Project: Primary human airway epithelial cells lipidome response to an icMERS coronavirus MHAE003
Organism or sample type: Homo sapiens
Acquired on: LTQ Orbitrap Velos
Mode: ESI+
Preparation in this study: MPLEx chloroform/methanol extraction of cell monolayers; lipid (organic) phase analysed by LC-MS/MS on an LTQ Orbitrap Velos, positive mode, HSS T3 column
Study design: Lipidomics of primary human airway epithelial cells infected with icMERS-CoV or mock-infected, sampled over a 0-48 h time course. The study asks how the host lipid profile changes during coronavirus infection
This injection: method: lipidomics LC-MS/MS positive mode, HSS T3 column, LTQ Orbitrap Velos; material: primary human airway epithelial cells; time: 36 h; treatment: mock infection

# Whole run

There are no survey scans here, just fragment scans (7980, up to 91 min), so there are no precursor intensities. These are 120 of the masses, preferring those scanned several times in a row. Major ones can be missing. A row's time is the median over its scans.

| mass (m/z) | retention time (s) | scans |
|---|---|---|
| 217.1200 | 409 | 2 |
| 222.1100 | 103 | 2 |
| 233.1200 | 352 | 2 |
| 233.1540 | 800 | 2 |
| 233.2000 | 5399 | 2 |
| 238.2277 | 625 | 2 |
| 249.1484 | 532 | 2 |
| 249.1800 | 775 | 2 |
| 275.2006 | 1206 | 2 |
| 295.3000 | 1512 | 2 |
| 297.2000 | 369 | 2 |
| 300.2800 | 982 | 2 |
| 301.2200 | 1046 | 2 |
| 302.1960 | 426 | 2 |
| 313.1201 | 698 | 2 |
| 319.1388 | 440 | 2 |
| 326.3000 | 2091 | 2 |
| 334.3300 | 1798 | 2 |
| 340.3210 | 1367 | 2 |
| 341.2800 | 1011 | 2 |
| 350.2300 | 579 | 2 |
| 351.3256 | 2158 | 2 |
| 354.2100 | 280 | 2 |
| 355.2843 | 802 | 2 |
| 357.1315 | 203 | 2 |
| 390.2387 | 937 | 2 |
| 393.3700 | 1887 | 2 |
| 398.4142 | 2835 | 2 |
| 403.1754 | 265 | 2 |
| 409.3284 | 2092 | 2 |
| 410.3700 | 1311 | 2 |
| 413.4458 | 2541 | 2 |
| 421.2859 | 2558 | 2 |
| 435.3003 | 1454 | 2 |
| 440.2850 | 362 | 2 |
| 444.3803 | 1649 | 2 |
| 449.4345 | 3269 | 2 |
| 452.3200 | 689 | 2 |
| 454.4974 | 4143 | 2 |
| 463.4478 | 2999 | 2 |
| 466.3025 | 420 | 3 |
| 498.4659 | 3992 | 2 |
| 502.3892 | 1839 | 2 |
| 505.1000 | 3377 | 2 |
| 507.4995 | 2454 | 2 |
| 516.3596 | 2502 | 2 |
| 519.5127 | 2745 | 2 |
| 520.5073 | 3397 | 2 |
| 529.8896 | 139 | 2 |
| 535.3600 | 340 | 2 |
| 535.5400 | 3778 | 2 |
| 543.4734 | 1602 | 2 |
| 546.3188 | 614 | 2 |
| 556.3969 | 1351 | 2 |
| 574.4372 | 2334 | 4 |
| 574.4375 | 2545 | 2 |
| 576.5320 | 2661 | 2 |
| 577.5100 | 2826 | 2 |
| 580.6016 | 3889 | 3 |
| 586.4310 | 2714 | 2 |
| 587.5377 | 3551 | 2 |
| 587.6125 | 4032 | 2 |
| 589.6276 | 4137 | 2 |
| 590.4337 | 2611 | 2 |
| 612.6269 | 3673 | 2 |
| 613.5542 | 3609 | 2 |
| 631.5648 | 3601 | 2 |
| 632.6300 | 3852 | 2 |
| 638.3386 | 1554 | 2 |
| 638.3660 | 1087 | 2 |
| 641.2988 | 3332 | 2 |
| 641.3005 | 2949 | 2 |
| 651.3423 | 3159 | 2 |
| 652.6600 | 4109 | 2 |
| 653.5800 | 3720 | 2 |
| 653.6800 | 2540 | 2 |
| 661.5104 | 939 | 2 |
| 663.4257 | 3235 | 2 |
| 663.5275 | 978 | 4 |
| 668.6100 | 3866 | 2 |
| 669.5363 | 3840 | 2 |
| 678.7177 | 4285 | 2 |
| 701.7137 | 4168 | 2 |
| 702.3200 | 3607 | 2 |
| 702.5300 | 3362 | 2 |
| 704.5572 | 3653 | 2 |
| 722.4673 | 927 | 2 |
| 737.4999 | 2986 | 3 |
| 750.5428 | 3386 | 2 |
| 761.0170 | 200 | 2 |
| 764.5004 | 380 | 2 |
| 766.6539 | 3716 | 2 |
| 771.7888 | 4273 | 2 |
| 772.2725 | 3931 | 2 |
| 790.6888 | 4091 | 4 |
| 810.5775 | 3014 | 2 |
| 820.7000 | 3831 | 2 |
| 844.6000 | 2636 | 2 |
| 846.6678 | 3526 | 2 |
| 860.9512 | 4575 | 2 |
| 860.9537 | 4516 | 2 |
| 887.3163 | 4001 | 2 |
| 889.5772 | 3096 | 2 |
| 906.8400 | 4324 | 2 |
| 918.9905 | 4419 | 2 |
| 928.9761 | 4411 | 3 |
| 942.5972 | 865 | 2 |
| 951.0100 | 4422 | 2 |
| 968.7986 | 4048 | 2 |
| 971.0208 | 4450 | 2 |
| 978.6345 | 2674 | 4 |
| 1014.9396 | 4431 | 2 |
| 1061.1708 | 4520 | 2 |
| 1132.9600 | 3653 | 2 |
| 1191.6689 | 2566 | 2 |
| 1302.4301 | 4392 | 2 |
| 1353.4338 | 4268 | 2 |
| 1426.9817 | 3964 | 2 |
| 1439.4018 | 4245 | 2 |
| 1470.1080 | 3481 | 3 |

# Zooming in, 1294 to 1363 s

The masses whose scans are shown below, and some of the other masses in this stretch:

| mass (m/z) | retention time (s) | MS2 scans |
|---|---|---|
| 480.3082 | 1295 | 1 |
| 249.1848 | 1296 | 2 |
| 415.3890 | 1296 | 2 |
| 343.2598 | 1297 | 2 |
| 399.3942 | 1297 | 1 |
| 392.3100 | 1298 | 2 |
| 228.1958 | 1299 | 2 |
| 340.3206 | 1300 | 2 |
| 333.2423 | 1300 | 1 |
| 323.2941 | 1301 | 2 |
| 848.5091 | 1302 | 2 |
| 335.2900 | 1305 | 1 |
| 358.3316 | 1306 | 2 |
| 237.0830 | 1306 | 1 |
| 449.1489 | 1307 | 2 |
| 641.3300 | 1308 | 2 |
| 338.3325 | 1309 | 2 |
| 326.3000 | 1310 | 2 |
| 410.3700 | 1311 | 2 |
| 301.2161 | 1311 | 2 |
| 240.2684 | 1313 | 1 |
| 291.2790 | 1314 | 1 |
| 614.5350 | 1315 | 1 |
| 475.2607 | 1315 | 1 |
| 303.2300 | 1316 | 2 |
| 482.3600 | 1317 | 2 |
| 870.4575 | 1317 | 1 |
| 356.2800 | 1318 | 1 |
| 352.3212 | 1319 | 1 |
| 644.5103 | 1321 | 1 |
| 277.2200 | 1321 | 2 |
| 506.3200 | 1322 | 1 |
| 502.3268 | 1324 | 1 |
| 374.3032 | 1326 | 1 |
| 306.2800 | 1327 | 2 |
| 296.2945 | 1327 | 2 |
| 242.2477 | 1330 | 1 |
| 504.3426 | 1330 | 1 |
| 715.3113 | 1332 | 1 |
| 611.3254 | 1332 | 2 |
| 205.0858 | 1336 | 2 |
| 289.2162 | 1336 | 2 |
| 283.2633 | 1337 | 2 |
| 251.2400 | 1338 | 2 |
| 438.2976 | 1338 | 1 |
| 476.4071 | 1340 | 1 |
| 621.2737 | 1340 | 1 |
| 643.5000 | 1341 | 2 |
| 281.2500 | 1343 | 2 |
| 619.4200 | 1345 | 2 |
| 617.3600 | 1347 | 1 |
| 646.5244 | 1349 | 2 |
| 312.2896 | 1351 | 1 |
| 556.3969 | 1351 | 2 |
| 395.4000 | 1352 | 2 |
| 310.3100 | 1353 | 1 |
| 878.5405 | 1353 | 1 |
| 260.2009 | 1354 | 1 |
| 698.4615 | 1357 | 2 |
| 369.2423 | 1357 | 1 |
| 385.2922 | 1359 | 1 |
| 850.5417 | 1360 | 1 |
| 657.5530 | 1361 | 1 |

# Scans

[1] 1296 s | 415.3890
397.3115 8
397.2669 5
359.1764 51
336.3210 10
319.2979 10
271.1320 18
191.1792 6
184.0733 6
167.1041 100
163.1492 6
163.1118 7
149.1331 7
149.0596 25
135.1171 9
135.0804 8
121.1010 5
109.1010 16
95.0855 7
Fragments with one fitting formula: 149.1331 C11H17+, 135.1171 C10H15+, 121.1010 C9H13+, 109.1010 C8H13+, 95.0855 C7H11+.

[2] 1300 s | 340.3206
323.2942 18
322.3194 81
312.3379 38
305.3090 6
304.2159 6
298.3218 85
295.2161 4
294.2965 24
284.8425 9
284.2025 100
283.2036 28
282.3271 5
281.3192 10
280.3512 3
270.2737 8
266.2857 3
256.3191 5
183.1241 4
Mass differences fit NH3 to 323.2942. Best ion formula, uncertain: C21H42NO2+. Some main peaks are unassigned, so the spectrum may be mixed.

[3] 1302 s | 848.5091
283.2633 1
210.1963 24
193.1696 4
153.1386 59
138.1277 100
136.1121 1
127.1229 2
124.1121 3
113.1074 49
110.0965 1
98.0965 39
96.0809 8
Fragments with one fitting formula: 153.1386 C9H17N2+, 138.1277 C9H16N+, 113.1074 C6H13N2+, 98.0965 C6H12N+, 96.0809 C6H10N+.

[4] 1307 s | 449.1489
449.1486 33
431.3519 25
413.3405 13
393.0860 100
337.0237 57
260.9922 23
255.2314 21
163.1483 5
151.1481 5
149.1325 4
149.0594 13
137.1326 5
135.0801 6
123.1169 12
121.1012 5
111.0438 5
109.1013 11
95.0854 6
Mass differences fit C4H8 to 393.0860. Best ion formula, uncertain: C19H31O8P2+. This scan alone may not settle the call. Confidence 0.66.
Chance of each structure for C19H30O8P2 [M+H]+: CC(C)(C)c1ccc(OP2(=O)OCC3(COP(=O)(O)OC3)CO2)c(C(C)(C)C)c1: 32% | not listed: 68%

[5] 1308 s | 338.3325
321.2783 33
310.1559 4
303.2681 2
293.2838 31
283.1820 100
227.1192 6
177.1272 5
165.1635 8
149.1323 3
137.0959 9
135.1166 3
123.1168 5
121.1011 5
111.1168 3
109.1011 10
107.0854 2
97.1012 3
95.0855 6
Fragments with one fitting formula: 123.1168 C9H15+, 121.1011 C9H13+, 109.1011 C8H13+, 95.0855 C7H11+.

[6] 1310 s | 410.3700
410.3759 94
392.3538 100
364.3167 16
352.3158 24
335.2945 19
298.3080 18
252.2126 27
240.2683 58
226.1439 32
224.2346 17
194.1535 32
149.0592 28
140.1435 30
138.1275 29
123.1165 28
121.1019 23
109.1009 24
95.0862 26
Fragments with one fitting formula: 140.1435 C9H18N+, 138.1275 C9H16N+, 123.1165 C9H15+, 109.1009 C8H13+, 95.0862 C7H11+.

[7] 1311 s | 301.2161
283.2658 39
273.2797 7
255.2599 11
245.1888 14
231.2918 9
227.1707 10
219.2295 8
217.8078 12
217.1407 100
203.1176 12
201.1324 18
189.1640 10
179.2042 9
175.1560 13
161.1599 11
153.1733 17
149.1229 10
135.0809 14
The ion is C20H29O2+. This scan alone may not settle the call. Some main peaks are unassigned, so the spectrum may be mixed.

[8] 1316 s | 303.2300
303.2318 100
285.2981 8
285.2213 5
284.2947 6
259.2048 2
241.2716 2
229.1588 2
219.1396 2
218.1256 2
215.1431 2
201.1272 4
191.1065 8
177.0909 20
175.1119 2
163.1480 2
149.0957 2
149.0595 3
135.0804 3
Assigned ions: 285.2213 C20H29O+, 201.1272 C14H17O+, 191.1065 C12H15O2+, 177.0909 C11H13O2+. Best ion formula, uncertain: C20H31O2+. Confidence 0.80.

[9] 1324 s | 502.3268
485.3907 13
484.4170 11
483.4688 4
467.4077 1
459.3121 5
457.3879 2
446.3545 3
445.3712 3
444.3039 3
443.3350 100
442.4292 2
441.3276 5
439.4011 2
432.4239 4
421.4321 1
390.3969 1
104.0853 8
The ion is C24H50NNaO6P+. This scan alone may not settle the call.

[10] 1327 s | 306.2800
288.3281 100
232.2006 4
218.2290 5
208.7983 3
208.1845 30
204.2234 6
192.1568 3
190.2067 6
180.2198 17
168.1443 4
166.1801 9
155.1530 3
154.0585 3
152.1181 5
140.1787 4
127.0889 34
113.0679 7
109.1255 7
The ion is C20H36NO+. This scan alone may not settle the call. Some main peaks are unassigned, so the spectrum may be mixed.

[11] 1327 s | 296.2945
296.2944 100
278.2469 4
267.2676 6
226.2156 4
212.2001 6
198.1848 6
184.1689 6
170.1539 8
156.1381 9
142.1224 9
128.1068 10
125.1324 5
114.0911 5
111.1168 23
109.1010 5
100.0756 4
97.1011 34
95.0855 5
Assigned product ions: 156.1381 C9H18NO+, 128.1068 C7H14NO+, 111.1168 C8H15+, 97.1011 C7H13+. Ion C19H38NO+, likely [M+H]+ of C19H37NO; structure open. Confidence 0.95.

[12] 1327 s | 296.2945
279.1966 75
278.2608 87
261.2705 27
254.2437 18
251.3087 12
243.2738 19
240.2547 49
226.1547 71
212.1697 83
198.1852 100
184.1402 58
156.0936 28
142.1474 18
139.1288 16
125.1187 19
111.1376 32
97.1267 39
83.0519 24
Best ion formula, uncertain: C19H38NO+. Some main peaks are unassigned, so the spectrum may be mixed.

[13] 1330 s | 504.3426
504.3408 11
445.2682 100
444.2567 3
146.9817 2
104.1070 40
Mass differences fit C3H9N to 445.2682. Ion C24H52NNaO6P+, likely [M+Na]+ of C24H52NO6P; structure open. Confidence 0.99.

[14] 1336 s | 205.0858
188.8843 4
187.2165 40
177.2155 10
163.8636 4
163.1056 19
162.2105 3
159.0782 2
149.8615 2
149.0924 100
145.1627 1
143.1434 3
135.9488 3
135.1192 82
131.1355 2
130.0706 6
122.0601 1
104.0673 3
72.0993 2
The ion is C12H13O3+. This scan alone may not settle the call. Some main peaks are unassigned, so the spectrum may be mixed.

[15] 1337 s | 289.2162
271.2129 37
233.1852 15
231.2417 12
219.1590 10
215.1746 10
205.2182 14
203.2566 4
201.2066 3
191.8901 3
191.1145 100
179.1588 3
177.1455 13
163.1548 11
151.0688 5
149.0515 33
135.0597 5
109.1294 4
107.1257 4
The ion is C19H29O2+. This scan alone may not settle the call. Some main peaks are unassigned, so the spectrum may be mixed.

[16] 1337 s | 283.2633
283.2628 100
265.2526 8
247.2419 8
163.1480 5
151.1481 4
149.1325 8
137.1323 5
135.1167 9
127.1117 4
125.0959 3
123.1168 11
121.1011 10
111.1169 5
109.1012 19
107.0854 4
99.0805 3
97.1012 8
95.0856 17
Ion C18H35O2+, likely [M+H]+ of C18H34O2; structure open. Confidence 0.93.

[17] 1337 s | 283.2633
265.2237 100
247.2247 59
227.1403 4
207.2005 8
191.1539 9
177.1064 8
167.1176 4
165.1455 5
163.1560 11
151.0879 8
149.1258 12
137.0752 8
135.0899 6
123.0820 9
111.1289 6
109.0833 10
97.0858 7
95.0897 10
Best ion formula, uncertain: C18H35O2+. Some main peaks are unassigned, so the spectrum may be mixed.

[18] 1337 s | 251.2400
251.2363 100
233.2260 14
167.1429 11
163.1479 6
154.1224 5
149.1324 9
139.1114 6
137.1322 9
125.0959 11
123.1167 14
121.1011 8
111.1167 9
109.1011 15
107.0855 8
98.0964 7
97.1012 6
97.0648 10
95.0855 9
Not annotated.

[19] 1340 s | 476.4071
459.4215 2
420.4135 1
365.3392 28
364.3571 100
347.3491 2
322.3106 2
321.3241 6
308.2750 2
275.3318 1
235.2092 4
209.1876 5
Formula candidates: C30H54NO3+ 0.44.

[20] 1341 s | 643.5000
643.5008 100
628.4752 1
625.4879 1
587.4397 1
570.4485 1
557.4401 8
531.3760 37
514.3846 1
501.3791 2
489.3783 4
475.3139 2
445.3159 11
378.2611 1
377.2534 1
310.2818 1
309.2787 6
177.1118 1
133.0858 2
Likely inorganic or metal-containing ion. This scan alone may not settle the call. Confidence 0.78.

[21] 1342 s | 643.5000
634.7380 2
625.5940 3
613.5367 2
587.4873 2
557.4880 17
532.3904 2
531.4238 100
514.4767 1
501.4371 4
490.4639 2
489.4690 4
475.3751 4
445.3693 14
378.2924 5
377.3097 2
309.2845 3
Likely inorganic or metal-containing ion. This scan alone may not settle the call. Confidence 0.78.

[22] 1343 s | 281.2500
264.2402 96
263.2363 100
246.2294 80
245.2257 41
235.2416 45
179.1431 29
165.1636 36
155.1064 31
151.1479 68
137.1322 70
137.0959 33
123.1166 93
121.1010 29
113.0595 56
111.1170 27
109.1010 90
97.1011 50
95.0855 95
Not annotated.

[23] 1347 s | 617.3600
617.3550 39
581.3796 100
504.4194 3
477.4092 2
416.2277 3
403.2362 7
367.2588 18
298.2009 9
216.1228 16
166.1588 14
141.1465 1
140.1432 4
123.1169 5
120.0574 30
Fragments with one fitting formula: 166.1588 C11H20N+, 123.1169 C9H15+.

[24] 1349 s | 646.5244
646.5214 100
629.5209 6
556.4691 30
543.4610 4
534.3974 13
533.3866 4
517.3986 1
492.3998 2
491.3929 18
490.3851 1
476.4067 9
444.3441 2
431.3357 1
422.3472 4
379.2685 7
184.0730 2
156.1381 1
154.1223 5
Formula candidates: C36H72NO8+ 0.51.

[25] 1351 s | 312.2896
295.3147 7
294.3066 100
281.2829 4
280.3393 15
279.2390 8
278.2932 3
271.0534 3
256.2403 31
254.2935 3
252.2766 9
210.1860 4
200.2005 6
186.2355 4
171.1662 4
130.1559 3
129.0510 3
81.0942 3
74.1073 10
The ion is C19H38NO2+.

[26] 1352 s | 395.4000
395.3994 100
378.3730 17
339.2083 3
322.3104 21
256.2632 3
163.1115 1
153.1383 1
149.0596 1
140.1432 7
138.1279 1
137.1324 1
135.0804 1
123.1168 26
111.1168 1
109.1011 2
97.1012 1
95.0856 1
Mass differences fit NH3 to 378.3730. Peaks explained: 378.3730 C25H48NO+, 322.3104 C21H40NO+, 123.1168 C9H15+. [M+H]+ of C25H50N2O; a weak lead is N-(2,2,6,6-tetramethylpiperidin-4-yl)hexadecanamide, CCCCCCCCCCCCCCCC(=O)NC1CC(C)(C)NC(C)(C)C1 or something close to it. Confidence 0.65.

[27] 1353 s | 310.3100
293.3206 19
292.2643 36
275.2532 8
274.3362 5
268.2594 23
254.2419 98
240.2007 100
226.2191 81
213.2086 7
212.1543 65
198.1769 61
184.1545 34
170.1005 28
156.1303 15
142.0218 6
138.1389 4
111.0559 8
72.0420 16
Best ion formula, uncertain: C20H40NO+. This scan alone may not settle the call. Some main peaks are unassigned, so the spectrum may be mixed.

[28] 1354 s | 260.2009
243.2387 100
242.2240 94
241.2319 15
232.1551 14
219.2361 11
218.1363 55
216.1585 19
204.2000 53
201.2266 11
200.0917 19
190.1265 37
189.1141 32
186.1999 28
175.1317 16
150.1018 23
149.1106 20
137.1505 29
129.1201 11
Best ion formula, uncertain: C17H26NO+. Some main peaks are unassigned, so the spectrum may be mixed.

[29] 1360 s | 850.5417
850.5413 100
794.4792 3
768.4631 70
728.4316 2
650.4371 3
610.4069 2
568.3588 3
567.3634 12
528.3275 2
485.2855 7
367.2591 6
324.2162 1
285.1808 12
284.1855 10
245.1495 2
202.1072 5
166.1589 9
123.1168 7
Fragments with one fitting formula: 166.1589 C11H20N+, 123.1168 C9H15+.

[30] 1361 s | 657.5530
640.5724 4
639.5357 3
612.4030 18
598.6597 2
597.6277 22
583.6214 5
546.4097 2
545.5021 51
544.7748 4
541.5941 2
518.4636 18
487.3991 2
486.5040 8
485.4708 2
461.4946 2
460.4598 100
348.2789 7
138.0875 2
Likely inorganic or metal-containing ion. This scan alone may not settle the call. Confidence 0.70.

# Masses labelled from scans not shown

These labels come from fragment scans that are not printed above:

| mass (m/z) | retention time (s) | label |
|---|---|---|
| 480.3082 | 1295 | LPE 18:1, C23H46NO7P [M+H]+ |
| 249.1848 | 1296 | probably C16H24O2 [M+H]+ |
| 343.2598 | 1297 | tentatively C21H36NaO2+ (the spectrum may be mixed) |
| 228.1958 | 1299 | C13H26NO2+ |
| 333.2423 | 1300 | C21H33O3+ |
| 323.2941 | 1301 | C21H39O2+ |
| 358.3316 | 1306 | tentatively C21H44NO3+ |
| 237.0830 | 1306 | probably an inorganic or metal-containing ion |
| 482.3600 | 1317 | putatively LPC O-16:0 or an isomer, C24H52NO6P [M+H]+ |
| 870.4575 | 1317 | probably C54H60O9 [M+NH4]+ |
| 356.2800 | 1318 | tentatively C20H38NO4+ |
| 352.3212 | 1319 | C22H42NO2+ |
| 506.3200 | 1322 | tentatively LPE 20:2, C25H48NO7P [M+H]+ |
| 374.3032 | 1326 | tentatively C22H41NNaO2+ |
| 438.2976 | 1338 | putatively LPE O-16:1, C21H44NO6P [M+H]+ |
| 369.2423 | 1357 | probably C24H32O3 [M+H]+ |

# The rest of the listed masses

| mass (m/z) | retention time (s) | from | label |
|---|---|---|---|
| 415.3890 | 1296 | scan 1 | unlabelled |
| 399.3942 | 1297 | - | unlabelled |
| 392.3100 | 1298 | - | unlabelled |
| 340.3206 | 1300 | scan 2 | tentatively C21H42NO2+ (the spectrum may be mixed) |
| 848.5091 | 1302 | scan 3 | unlabelled |
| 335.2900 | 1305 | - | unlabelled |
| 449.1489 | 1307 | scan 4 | tentatively C19H31O8P2+ |
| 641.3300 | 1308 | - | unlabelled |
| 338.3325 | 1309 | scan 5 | unlabelled |
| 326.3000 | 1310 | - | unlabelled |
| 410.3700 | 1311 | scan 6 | unlabelled |
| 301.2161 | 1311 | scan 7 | probably C20H29O2+ (the spectrum may be mixed) |
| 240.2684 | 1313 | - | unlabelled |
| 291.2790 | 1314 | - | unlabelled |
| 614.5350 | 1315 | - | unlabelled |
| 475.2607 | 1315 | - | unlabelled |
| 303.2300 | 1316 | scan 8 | tentatively C20H31O2+ |
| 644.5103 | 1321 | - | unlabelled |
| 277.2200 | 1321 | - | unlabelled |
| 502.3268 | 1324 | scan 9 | probably C24H50NNaO6P+ |
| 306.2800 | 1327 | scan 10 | probably C20H36NO+ (the spectrum may be mixed) |
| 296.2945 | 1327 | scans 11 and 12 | probably C19H37NO [M+H]+ |
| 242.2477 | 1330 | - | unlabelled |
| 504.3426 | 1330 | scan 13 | probably C24H52NO6P [M+Na]+ |
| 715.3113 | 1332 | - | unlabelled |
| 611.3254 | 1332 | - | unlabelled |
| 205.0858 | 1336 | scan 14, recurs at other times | probably C12H13O3+ (the spectrum may be mixed) (perhaps background, or a peak's tail) |
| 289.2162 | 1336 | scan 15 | probably C19H29O2+ (the spectrum may be mixed) |
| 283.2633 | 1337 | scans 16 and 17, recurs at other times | probably C18H34O2 [M+H]+ (perhaps background, or a peak's tail) |
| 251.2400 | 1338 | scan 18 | unlabelled |
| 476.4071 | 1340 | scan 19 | unlabelled |
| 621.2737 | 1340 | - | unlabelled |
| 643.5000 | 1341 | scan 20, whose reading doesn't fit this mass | unlabelled |
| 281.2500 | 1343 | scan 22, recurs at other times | unlabelled (perhaps background, or a peak's tail) |
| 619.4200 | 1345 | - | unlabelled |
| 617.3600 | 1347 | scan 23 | unlabelled |
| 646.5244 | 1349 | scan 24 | unlabelled |
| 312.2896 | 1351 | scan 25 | probably C19H38NO2+ |
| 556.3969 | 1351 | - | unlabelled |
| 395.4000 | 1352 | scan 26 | tentatively N-(2,2,6,6-tetramethylpiperidin-4-yl)hexadecanamide or an isomer, C25H50N2O [M+H]+, usually a lab contaminant |
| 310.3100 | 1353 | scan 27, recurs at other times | tentatively C20H40NO+ (the spectrum may be mixed) (perhaps background, or a peak's tail) |
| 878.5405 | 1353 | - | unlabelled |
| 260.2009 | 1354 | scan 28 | tentatively C17H26NO+ (the spectrum may be mixed) |
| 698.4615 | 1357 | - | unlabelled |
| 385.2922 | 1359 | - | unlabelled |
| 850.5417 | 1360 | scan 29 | unlabelled |
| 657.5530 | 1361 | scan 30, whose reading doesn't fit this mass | unlabelled |